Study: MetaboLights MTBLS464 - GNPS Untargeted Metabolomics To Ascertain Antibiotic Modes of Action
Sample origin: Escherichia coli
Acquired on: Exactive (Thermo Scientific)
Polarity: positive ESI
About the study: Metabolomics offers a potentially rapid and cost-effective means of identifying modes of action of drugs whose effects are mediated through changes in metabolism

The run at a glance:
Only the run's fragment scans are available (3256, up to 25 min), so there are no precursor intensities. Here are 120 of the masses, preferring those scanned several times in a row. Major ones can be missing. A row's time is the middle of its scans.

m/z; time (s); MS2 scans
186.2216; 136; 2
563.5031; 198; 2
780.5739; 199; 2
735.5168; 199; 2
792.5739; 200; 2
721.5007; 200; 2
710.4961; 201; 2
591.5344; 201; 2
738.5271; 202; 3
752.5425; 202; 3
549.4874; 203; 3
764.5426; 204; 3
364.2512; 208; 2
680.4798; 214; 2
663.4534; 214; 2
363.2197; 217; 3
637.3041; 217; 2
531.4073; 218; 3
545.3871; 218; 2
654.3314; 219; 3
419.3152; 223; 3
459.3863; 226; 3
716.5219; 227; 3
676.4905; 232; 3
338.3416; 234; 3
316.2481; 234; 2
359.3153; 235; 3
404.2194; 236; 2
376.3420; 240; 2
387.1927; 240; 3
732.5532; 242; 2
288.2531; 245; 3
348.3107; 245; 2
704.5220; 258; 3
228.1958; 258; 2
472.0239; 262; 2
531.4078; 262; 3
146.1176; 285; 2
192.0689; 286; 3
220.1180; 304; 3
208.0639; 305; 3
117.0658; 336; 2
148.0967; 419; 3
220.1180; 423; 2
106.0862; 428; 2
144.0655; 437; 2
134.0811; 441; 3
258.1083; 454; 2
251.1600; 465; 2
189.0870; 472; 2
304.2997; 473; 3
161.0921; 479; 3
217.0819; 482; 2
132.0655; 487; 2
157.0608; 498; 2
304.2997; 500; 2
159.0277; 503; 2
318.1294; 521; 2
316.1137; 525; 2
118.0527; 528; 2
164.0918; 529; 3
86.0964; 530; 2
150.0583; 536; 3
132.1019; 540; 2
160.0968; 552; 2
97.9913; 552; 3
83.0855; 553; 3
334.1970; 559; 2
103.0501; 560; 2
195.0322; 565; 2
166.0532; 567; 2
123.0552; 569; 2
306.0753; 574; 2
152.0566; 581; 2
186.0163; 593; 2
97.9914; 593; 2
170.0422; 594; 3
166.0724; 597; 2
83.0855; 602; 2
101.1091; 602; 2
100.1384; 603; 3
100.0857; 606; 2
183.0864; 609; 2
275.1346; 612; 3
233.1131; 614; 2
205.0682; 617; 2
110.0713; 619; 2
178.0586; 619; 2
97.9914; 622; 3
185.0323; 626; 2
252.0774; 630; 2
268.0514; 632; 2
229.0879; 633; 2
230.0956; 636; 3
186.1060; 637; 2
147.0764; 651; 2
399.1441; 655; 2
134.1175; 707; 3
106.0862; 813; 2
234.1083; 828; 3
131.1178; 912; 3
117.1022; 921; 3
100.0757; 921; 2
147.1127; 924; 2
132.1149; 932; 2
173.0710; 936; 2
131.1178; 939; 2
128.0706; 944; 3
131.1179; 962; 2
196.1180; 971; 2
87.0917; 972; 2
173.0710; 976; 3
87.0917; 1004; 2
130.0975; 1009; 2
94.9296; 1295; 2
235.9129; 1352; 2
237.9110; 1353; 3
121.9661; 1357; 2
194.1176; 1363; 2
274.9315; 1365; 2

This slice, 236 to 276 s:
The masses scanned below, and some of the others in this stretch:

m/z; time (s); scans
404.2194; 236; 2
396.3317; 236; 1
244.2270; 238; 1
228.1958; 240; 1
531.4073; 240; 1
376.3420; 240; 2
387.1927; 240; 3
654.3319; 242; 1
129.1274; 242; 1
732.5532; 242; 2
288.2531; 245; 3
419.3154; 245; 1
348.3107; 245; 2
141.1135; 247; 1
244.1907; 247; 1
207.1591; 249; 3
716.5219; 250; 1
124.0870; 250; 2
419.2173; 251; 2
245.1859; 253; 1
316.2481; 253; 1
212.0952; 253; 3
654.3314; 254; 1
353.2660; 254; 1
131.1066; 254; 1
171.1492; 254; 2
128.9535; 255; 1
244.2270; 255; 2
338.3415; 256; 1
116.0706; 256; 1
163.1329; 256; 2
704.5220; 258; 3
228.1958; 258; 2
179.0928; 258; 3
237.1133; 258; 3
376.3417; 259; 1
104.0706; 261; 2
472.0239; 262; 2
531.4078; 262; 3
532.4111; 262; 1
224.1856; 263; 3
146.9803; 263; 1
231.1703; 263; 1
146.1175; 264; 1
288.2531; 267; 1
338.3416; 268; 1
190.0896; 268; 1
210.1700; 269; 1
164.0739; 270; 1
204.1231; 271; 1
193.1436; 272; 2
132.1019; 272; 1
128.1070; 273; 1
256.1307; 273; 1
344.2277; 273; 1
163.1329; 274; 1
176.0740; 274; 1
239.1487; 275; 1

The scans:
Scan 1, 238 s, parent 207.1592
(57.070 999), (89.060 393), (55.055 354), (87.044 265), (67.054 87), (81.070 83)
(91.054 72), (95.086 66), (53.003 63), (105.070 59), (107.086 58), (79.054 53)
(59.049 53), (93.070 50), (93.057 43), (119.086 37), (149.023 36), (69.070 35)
[M+H]+ of C10H22O4; a weak lead is Triethylene glycol monobutyl ether, CCCCOCCOCCOCCO or something close to it. Class: Organooxygen compounds.
Possible structures for C10H22O4 [M+H]+ (probability): Triethylene glycol monobutyl ether, CCCCOCCOCCOCCO (36%); something else (64%)
Peak formulas, by exact mass: 53.003 C3HO+; 55.055 C4H7+; 57.070 C4H9+ (C6H14O4 lost); 59.049 C3H7O+ (C7H16O3 lost); 67.054 C5H7+; 79.054 C6H7+; 81.070 C6H9+; 87.044 C4H7O2+; 89.060 C4H9O2+ (C6H14O2 lost); 91.054 C7H7+; 93.070 C7H9+; 95.086 C7H11+; 105.070 C8H9+; 107.086 C8H11+

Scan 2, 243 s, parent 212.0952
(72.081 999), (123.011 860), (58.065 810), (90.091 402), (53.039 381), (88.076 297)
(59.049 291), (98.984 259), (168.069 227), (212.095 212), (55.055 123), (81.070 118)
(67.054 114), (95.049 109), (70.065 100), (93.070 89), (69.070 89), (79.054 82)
Ion formula C7H18NO4S+; adduct and structure open.
Peak formulas, by exact mass: 53.039 C4H5+; 55.055 C4H7+; 58.065 C3H8N+ (C4H10O4S lost); 59.049 C3H7O+ (C4H11NO3S lost); 67.054 C5H7+; 69.070 C5H9+; 70.065 C4H8N+; 72.081 C4H10N+ (C3H8O4S lost); 79.054 C6H7+; 81.070 C6H9+; 88.076 C4H10NO+ (C3H8O3S lost); 90.091 C4H12NO+ (C3H6O3S lost); 93.070 C7H9+; 95.049 C6H7O+; 123.011 C3H7O3S+ (C4H11NO lost); 168.069 C5H14NO3S+ (C2H4O lost); 212.095 C7H18NO4S+ precursor

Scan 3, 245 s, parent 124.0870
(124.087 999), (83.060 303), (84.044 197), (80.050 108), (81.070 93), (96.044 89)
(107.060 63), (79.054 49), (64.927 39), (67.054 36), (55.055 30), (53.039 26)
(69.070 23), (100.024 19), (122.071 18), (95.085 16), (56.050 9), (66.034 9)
Ion formula C6H10N3+; adduct and structure open.
Peak formulas, by exact mass: 53.039 C4H5+ (C2H5N3 lost); 55.055 C4H7+ (C2H3N3 lost); 67.054 C5H7+ (CH3N3 lost); 69.070 C5H9+ (CHN3 lost); 80.050 C5H6N+ (CH4N2 lost); 83.060 C4H7N2+ (C2H3N lost); 107.060 C6H7N2+ (NH3 lost); 124.087 C6H10N3+ precursor

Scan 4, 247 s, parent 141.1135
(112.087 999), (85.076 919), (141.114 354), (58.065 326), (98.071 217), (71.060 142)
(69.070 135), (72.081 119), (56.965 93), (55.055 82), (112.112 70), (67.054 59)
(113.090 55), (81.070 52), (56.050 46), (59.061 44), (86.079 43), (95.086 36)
Likely Methenamine, C1N2CN3CN1CN(C2)C3 (C6H12N4, [M+H]+). Class: Diazinanes.
Possible structures for C6H12N4 [M+H]+ (probability): Methenamine, C1N2CN3CN1CN(C2)C3 (86%); something else (14%)
Peak formulas, by exact mass: 55.055 C4H7+ (C2H6N4 lost); 56.050 C3H6N+ (C3H7N3 lost); 58.065 C3H8N+ (C3H5N3 lost); 59.061 C2H7N2+ (C4H6N2 lost); 71.060 C3H7N2+ (C3H6N2 lost); 72.081 C4H10N+ (C2H3N3 lost); 85.076 C4H9N2+ (C2H4N2 lost); 98.071 C4H8N3+ (C2H5N lost); 112.087 C5H10N3+ (CH3N lost); 141.114 C6H13N4+ precursor

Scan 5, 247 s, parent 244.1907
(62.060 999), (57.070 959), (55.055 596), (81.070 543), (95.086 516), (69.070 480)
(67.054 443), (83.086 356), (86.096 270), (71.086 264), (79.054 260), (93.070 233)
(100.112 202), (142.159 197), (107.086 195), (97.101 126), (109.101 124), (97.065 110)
Ion C13H26NO3+, likely [M+H]+ of C13H25NO3; structure open.
Peak formulas, by exact mass: 55.055 C4H7+ (C9H19NO3 lost); 57.070 C4H9+ (C9H17NO3 lost); 62.060 C2H8NO+ (C11H18O2 lost); 67.054 C5H7+ (C8H19NO3 lost); 69.070 C5H9+ (C8H17NO3 lost); 71.086 C5H11+ (C8H15NO3 lost); 79.054 C6H7+; 81.070 C6H9+ (C7H17NO3 lost); 83.086 C6H11+ (C7H15NO3 lost); 86.096 C5H12N+ (C8H14O3 lost); 93.070 C7H9+; 95.086 C7H11+ (C6H15NO3 lost); 97.065 C6H9O+ (C7H17NO2 lost); 97.101 C7H13+ (C6H13NO3 lost); 100.112 C6H14N+ (C7H12O3 lost); 107.086 C8H11+; 109.101 C8H13+ (C5H13NO3 lost); 142.159 C9H20N+ (C4H6O3 lost)

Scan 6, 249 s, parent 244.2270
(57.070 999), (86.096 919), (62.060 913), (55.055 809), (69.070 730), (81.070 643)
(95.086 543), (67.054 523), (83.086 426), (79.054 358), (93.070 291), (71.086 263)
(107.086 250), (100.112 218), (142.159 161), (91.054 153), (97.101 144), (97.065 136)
N-acylethanolamine; NAE 12:0; C14H29NO2; [M+H]+.
Peak formulas, by exact mass: 55.055 C4H7+ (C10H23NO2 lost); 57.070 C4H9+ (C10H21NO2 lost); 62.060 C2H8NO+ (C12H22O lost); 67.054 C5H7+; 69.070 C5H9+ (C9H21NO2 lost); 71.086 C5H11+ (C9H19NO2 lost); 79.054 C6H7+; 81.070 C6H9+; 83.086 C6H11+ (C8H19NO2 lost); 91.054 C7H7+; 93.070 C7H9+; 95.086 C7H11+; 97.065 C6H9O+; 97.101 C7H13+ (C7H17NO2 lost); 100.112 C6H14N+ (C8H16O2 lost); 107.086 C8H11+; 142.159 C9H20N+ (C5H10O2 lost)

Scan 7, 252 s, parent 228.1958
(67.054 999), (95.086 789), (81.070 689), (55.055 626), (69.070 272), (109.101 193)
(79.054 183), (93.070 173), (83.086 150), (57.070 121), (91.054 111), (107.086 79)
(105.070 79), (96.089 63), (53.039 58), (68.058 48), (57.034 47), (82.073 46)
Ion formula C13H26NO2+; adduct and structure open.
Peak formulas, by exact mass: 53.039 C4H5+ (C9H21NO2 lost); 55.055 C4H7+ (C9H19NO2 lost); 57.034 C3H5O+ (C10H21NO lost); 57.070 C4H9+ (C9H17NO2 lost); 67.054 C5H7+ (C8H19NO2 lost); 69.070 C5H9+ (C8H17NO2 lost); 79.054 C6H7+; 81.070 C6H9+ (C7H17NO2 lost); 83.086 C6H11+ (C7H15NO2 lost); 91.054 C7H7+; 93.070 C7H9+; 95.086 C7H11+ (C6H15NO2 lost); 105.070 C8H9+; 107.086 C8H11+; 109.101 C8H13+ (C5H13NO2 lost)

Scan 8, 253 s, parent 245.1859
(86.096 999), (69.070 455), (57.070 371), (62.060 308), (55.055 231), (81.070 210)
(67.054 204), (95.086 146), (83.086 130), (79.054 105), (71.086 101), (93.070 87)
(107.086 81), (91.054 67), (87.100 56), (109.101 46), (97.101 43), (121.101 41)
Ion C12H25N2O3+, likely [M+H]+ of C12H24N2O3; structure open.
Peak formulas, by exact mass: 55.055 C4H7+ (C8H18N2O3 lost); 57.070 C4H9+ (C8H16N2O3 lost); 62.060 C2H8NO+ (C10H17NO2 lost); 67.054 C5H7+ (C7H18N2O3 lost); 69.070 C5H9+ (C7H16N2O3 lost); 71.086 C5H11+ (C7H14N2O3 lost); 79.054 C6H7+; 81.070 C6H9+ (C6H16N2O3 lost); 83.086 C6H11+ (C6H14N2O3 lost); 86.096 C5H12N+ (C7H13NO3 lost); 91.054 C7H7+; 93.070 C7H9+; 95.086 C7H11+ (C5H14N2O3 lost); 97.101 C7H13+ (C5H12N2O3 lost); 107.086 C8H11+; 109.101 C8H13+ (C4H12N2O3 lost); 121.101 C9H13+

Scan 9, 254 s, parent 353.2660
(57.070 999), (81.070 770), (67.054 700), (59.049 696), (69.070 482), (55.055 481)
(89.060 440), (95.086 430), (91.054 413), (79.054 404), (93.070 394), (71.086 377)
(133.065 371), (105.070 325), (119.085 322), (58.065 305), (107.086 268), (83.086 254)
By mass alone: 119.085 C9H11+, 107.086 C8H11+, 105.070 C8H9+, 95.086 C7H11+, 93.070 C7H9+, 91.054 C7H7+, 89.060 C4H9O2+, 83.086 C6H11+, 81.070 C6H9+, 79.054 C6H7+, 71.086 C5H11+, 69.070 C5H9+, 67.054 C5H7+, 59.049 C3H7O+, 58.065 C3H8N+, 57.070 C4H9+, 55.055 C4H7+. Commonly read as 91.054 (benzyl or tropylium), 89.060 (polyethylene glycol unit), though other structures fit. No formula scored well. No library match.

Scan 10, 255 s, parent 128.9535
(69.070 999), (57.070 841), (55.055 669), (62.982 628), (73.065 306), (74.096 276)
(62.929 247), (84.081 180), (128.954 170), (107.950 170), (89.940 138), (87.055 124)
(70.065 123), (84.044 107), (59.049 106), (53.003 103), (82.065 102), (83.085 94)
No formula scored well. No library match.

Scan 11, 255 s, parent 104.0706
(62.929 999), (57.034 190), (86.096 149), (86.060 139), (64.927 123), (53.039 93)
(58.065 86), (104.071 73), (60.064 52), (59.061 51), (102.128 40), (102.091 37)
Ion C4H10NO2+, likely [M+H]+ of C4H9NO2; structure open. Some main peaks are unassigned, so the spectrum may be mixed.

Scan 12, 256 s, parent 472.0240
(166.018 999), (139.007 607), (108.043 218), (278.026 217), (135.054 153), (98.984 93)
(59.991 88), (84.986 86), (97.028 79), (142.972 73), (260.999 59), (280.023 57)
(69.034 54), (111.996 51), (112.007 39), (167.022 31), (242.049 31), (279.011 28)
[M+H]+ of C16H15ClN5O6PS; a weak lead is 8-(4-chlorophenylthio)-cAMP, Nc1ncnc2c1nc(Sc1ccc(Cl)cc1)n2C1OC2COP(=O)(O)OC2C1O or something close to it. Class: Purine nucleotides.
Possible structures for C16H15ClN5O6PS [M+H]+ (probability): 8-(4-chlorophenylthio)-cAMP, Nc1ncnc2c1nc(Sc1ccc(Cl)cc1)n2C1OC2COP(=O)(O)OC2C1O (48%); something else (52%)
Peak formulas, by exact mass: 59.991 CH2NS+; 69.034 C4H5O+; 84.986 C2HN2S+; 108.043 C4H4N4+•; 111.996 C3H2N3S+; 135.054 C5H5N5+•

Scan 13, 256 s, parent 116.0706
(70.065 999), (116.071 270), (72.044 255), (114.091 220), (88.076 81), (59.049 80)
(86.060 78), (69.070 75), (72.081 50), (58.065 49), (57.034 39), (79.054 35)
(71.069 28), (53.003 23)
Ion formula C5H10NO2+; adduct and structure open. Class: Carboxylic acids and derivatives.
Peak formulas, by exact mass: 58.065 C3H8N+ (C2H2O2 lost); 59.049 C3H7O+ (C2H3NO lost); 70.065 C4H8N+ (CH2O2 lost); 72.044 C3H6NO+ (C2H4O lost); 72.081 C4H10N+ (CO2 lost); 86.060 C4H8NO+ (CH2O lost); 88.076 C4H10NO+ (CO lost); 116.071 C5H10NO2+ precursor

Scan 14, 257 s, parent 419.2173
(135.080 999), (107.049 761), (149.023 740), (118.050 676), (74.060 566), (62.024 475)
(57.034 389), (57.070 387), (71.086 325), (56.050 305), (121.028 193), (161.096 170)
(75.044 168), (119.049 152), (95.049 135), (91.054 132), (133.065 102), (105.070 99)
Tentative formulas, best first: C22H31N2O6+ 0.63. The first would be C22H30N2O6 as [M+H]+. Under C22H31N2O6+: fragments: 161.096 C11H13O+, 149.023 C8H5O3+, 135.080 C9H11O+, 133.065 C9H9O+, 121.028 C7H5O2+, 119.049 C8H7O+, 118.050 C4H8NO3+, 107.049 C7H7O+, 105.070 C8H9+, 95.049 C6H7O+, 91.054 C7H7+, 75.044 C3H7O2+, 74.060 C3H8NO+, 71.086 C5H11+, 62.024 CH4NO2+, 57.070 C4H9+, 57.034 C3H5O+, 56.050 C3H6N+. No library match.

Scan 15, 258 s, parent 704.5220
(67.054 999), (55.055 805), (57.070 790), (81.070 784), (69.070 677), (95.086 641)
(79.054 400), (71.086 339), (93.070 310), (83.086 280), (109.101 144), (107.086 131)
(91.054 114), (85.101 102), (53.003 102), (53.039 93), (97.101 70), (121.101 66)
Ion formula C38H75NO8P+; adduct and structure open. Class: Glycerophospholipids.
Peak formulas, by exact mass: 53.003 C3HO+; 53.039 C4H5+; 55.055 C4H7+; 57.070 C4H9+; 67.054 C5H7+; 69.070 C5H9+; 71.086 C5H11+; 79.054 C6H7+; 81.070 C6H9+; 83.086 C6H11+; 85.101 C6H13+; 91.054 C7H7+; 93.070 C7H9+; 95.086 C7H11+; 97.101 C7H13+; 107.086 C8H11+; 109.101 C8H13+; 121.101 C9H13+

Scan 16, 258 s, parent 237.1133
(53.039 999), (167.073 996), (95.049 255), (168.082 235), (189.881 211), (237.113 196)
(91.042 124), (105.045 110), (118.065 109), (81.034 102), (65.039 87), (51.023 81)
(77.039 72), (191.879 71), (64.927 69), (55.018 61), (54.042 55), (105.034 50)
Tentative formulas, best first: C14H13N4+ 0.58. The first would be C14H12N4 as [M+H]+. Under C14H13N4+: assigned ions: 168.082 C12H10N+, 118.065 C8H8N+, 105.045 C6H5N2+, 77.039 C6H5+, 65.039 C5H5+, 53.039 C4H5+, 51.023 C4H3+. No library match.

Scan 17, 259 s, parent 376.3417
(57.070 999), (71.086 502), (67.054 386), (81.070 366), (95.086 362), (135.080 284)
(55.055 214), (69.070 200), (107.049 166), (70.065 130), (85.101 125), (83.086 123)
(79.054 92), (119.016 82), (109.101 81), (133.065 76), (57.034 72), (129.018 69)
Tentatively the lipid MG 18:0 (C21H42O4, [M+NH4]+).
Peak formulas, by exact mass: 55.055 C4H7+; 57.034 C3H5O+; 57.070 C4H9+; 67.054 C5H7+; 69.070 C5H9+; 71.086 C5H11+; 79.054 C6H7+; 81.070 C6H9+; 83.086 C6H11+; 85.101 C6H13+; 95.086 C7H11+; 107.049 C7H7O+; 109.101 C8H13+; 135.080 C9H11O+

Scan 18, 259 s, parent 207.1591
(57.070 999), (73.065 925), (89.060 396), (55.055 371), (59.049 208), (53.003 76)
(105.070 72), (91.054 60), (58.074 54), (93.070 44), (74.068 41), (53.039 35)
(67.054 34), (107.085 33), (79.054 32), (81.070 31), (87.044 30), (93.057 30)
[M+H]+ of C10H22O4; a weak lead is Triethylene glycol monobutyl ether, CCCCOCCOCCOCCO or something close to it. Class: Organooxygen compounds.
Possible structures for C10H22O4 [M+H]+ (probability): Triethylene glycol monobutyl ether, CCCCOCCOCCOCCO (36%); something else (64%)
Peak formulas, by exact mass: 53.003 C3HO+; 55.055 C4H7+; 57.070 C4H9+ (C6H14O4 lost); 59.049 C3H7O+ (C7H16O3 lost); 73.065 C4H9O+ (C6H14O3 lost); 89.060 C4H9O2+ (C6H14O2 lost); 91.054 C7H7+; 93.070 C7H9+; 105.070 C8H9+

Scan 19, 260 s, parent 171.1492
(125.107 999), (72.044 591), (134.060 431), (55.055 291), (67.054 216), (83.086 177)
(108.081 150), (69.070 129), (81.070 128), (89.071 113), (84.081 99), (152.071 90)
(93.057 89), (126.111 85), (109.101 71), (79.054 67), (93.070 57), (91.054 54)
Ion C9H19N2O+, likely [M+H]+ of C9H18N2O; structure open.
Peak formulas, by exact mass: 55.055 C4H7+ (C5H12N2O lost); 67.054 C5H7+ (C4H12N2O lost); 69.070 C5H9+ (C4H10N2O lost); 72.044 C3H6NO+ (C6H13N lost); 79.054 C6H7+; 81.070 C6H9+ (C3H10N2O lost); 83.086 C6H11+ (C3H8N2O lost); 84.081 C5H10N+ (C4H9NO lost); 89.071 C3H9N2O+ (C6H10 lost); 91.054 C7H7+; 93.070 C7H9+; 108.081 C7H10N+; 109.101 C8H13+ (CH6N2O lost); 125.107 C7H13N2+ (C2H6O lost)

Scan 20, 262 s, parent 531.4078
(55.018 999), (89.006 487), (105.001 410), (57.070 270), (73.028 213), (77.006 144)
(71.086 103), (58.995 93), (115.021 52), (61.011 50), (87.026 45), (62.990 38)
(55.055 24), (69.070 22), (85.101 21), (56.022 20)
Ion formula probably C30H59O5S+. Class: Carboxylic acids and derivatives.
Peak formulas, by exact mass: 55.018 C3H3O+; 57.070 C4H9+; 58.995 C2H3S+; 61.011 C2H5S+; 71.086 C5H11+; 73.028 C3H5O2+; 77.006 C2H5OS+; 87.026 C4H7S+; 89.006 C3H5OS+; 105.001 C3H5O2S+; 115.021 C5H7OS+

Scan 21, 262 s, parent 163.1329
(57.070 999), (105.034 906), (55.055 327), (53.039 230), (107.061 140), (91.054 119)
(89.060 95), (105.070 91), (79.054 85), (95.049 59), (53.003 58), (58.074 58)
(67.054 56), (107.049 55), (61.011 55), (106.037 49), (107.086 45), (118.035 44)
Ion C8H19O3+, likely [M+H]+ of C8H18O3; structure open.
Peak formulas, by exact mass: 53.039 C4H5+; 55.055 C4H7+; 57.070 C4H9+ (C4H10O3 lost); 67.054 C5H7+; 79.054 C6H7+; 89.060 C4H9O2+ (C4H10O lost)

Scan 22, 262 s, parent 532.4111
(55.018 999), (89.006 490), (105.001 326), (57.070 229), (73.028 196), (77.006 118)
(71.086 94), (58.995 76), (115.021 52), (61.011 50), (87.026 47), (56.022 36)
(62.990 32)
Ion formula probably C30H59O5S+. Class: Carboxylic acids and derivatives. What was isolated is the M+1 isotope of that ion.

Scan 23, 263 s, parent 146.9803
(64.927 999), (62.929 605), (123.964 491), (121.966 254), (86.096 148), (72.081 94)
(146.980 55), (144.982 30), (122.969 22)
Likely inorganic or metal-containing ion.

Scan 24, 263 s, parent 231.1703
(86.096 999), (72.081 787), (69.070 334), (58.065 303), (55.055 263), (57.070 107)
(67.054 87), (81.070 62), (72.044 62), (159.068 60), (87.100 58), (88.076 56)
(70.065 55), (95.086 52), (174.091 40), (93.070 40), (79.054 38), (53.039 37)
Ion C11H23N2O3+, likely [M+H]+ of C11H22N2O3; structure open. Class: Carboxylic acids and derivatives.
Peak formulas, by exact mass: 55.055 C4H7+ (C7H16N2O3 lost); 57.070 C4H9+ (C7H14N2O3 lost); 58.065 C3H8N+ (C8H15NO3 lost); 67.054 C5H7+ (C6H16N2O3 lost); 69.070 C5H9+ (C6H14N2O3 lost); 70.065 C4H8N+ (C7H15NO3 lost); 72.044 C3H6NO+ (C8H17NO2 lost); 72.081 C4H10N+ (C7H13NO3 lost); 81.070 C6H9+ (C5H14N2O3 lost); 86.096 C5H12N+ (C6H11NO3 lost); 88.076 C4H10NO+ (C7H13NO2 lost); 95.086 C7H11+ (C4H12N2O3 lost)

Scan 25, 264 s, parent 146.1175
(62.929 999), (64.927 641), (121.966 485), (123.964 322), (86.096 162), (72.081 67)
Ion formula C7H16NO2+; adduct and structure open. Some main peaks are unassigned, so the spectrum may be mixed.

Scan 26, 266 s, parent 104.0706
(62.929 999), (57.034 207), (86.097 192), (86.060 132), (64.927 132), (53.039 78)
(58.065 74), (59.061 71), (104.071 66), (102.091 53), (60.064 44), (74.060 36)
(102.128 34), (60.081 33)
Ion C4H10NO2+, likely [M+H]+ of C4H9NO2; structure open. Some main peaks are unassigned, so the spectrum may be mixed.

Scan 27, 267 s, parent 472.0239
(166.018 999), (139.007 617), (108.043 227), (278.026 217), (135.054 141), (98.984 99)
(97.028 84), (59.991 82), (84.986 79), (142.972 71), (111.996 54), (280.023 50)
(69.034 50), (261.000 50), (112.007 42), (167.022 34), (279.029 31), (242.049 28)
[M+H]+ of C16H15ClN5O6PS; a weak lead is 8-(4-chlorophenylthio)-cAMP, Nc1ncnc2c1nc(Sc1ccc(Cl)cc1)n2C1OC2COP(=O)(O)OC2C1O or something close to it. Class: Purine nucleotides.
Possible structures for C16H15ClN5O6PS [M+H]+ (probability): 8-(4-chlorophenylthio)-cAMP, Nc1ncnc2c1nc(Sc1ccc(Cl)cc1)n2C1OC2COP(=O)(O)OC2C1O (48%); something else (52%)
Peak formulas, by exact mass: 59.991 CH2NS+; 69.034 C4H5O+; 84.986 C2HN2S+; 108.043 C4H4N4+•; 111.996 C3H2N3S+; 135.054 C5H5N5+•

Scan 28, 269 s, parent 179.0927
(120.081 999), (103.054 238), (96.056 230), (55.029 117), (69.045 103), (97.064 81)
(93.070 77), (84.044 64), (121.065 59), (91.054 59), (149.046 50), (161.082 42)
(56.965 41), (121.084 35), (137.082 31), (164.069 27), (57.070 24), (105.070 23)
Ion formula C8H11N4O+; adduct and structure open.

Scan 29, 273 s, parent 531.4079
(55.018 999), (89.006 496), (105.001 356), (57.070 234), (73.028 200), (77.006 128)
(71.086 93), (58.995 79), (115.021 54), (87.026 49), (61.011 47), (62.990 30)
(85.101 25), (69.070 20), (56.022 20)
Ion formula probably C30H59O5S+. Class: Carboxylic acids and derivatives.
Peak formulas, by exact mass: 55.018 C3H3O+; 57.070 C4H9+; 58.995 C2H3S+; 61.011 C2H5S+; 71.086 C5H11+; 73.028 C3H5O2+; 77.006 C2H5OS+; 87.026 C4H7S+; 89.006 C3H5OS+; 105.001 C3H5O2S+; 115.021 C5H7OS+

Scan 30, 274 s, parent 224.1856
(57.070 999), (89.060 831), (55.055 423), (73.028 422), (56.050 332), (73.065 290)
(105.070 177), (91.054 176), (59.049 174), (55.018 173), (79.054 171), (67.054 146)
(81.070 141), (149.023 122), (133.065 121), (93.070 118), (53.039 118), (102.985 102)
Ion formula C10H26NO4+; adduct and structure open. Another ion of the same compound would help confirm this.
Peak formulas, by exact mass: 53.039 C4H5+; 55.018 C3H3O+; 55.055 C4H7+; 57.070 C4H9+; 59.049 C3H7O+; 67.054 C5H7+; 73.028 C3H5O2+; 73.065 C4H9O+; 79.054 C6H7+; 81.070 C6H9+; 89.060 C4H9O2+; 91.054 C7H7+; 93.070 C7H9+; 105.070 C8H9+

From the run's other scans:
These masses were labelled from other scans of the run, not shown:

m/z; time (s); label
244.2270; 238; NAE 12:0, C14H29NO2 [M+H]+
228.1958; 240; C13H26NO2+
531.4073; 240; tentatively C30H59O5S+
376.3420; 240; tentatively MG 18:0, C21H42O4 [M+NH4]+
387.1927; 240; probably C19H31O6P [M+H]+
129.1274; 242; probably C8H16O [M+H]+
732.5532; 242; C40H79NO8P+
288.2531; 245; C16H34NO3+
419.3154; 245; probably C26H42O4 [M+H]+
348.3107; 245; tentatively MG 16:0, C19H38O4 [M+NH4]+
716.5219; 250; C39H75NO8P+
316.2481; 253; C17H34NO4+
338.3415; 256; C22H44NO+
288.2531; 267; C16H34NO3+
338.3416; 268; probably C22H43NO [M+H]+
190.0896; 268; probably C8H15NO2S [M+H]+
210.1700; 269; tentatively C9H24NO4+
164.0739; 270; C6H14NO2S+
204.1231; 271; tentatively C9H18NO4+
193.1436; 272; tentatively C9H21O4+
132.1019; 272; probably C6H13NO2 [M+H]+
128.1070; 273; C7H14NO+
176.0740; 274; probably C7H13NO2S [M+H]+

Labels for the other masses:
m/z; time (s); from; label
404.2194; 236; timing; probably [M+NH4]+ of the molecule that gives 387.1927 (C19H31O6P)
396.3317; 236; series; probably a PEG-type polymer or detergent, one of a series 44.026 Da apart in neutral mass
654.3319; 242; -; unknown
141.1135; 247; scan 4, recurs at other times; likely Methenamine, C6H12N4 [M+H]+, usually a lab contaminant (perhaps background, or a peak's tail)
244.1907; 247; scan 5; probably C13H25NO3 [M+H]+
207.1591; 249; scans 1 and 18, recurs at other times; tentatively Triethylene glycol monobutyl ether or an isomer, C10H22O4 [M+H]+, usually a lab contaminant (perhaps background, or a peak's tail)
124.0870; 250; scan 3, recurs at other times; C6H10N3+ (perhaps background, or a peak's tail)
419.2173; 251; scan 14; unknown
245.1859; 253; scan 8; probably C12H24N2O3 [M+H]+
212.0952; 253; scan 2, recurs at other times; C7H18NO4S+ (perhaps background, or a peak's tail)
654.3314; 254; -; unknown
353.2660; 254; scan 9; unknown
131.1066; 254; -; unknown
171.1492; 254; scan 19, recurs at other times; probably C9H18N2O [M+H]+ (perhaps background, or a peak's tail)
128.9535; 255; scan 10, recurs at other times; unknown (perhaps background, or a peak's tail)
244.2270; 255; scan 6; NAE 12:0, C14H29NO2 [M+H]+
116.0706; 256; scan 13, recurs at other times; C5H10NO2+ (perhaps background, or a peak's tail)
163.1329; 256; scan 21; probably C8H18O3 [M+H]+
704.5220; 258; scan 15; C38H75NO8P+
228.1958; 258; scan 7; C13H26NO2+
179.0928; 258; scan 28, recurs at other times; probably C8H11N4O+ (perhaps background, or a peak's tail)
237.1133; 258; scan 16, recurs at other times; unknown (perhaps background, or a peak's tail)
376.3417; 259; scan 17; tentatively MG 18:0, C21H42O4 [M+NH4]+
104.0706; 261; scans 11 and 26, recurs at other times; probably C4H9NO2 [M+H]+ (the spectrum may be mixed) (perhaps background, or a peak's tail)
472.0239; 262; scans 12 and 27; tentatively 8-(4-chlorophenylthio)-cAMP or an isomer, C16H15ClN5O6PS [M+H]+
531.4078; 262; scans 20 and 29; tentatively C30H59O5S+
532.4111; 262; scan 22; perhaps an isotope peak of C30H59O5S+
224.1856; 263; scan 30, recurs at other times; probably C10H26NO4+ (perhaps background, or a peak's tail)
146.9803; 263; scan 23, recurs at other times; probably an inorganic or metal-containing ion (perhaps background, or a peak's tail)
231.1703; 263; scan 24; probably C11H22N2O3 [M+H]+
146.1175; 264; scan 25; probably C7H16NO2+ (the spectrum may be mixed)
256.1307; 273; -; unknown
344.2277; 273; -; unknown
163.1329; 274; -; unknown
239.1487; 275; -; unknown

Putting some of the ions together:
- At 240 s, 2 masses probably come from one molecule, C19H31O6P: 387.1927 [M+H]+ and 404.2194 [M+NH4]+.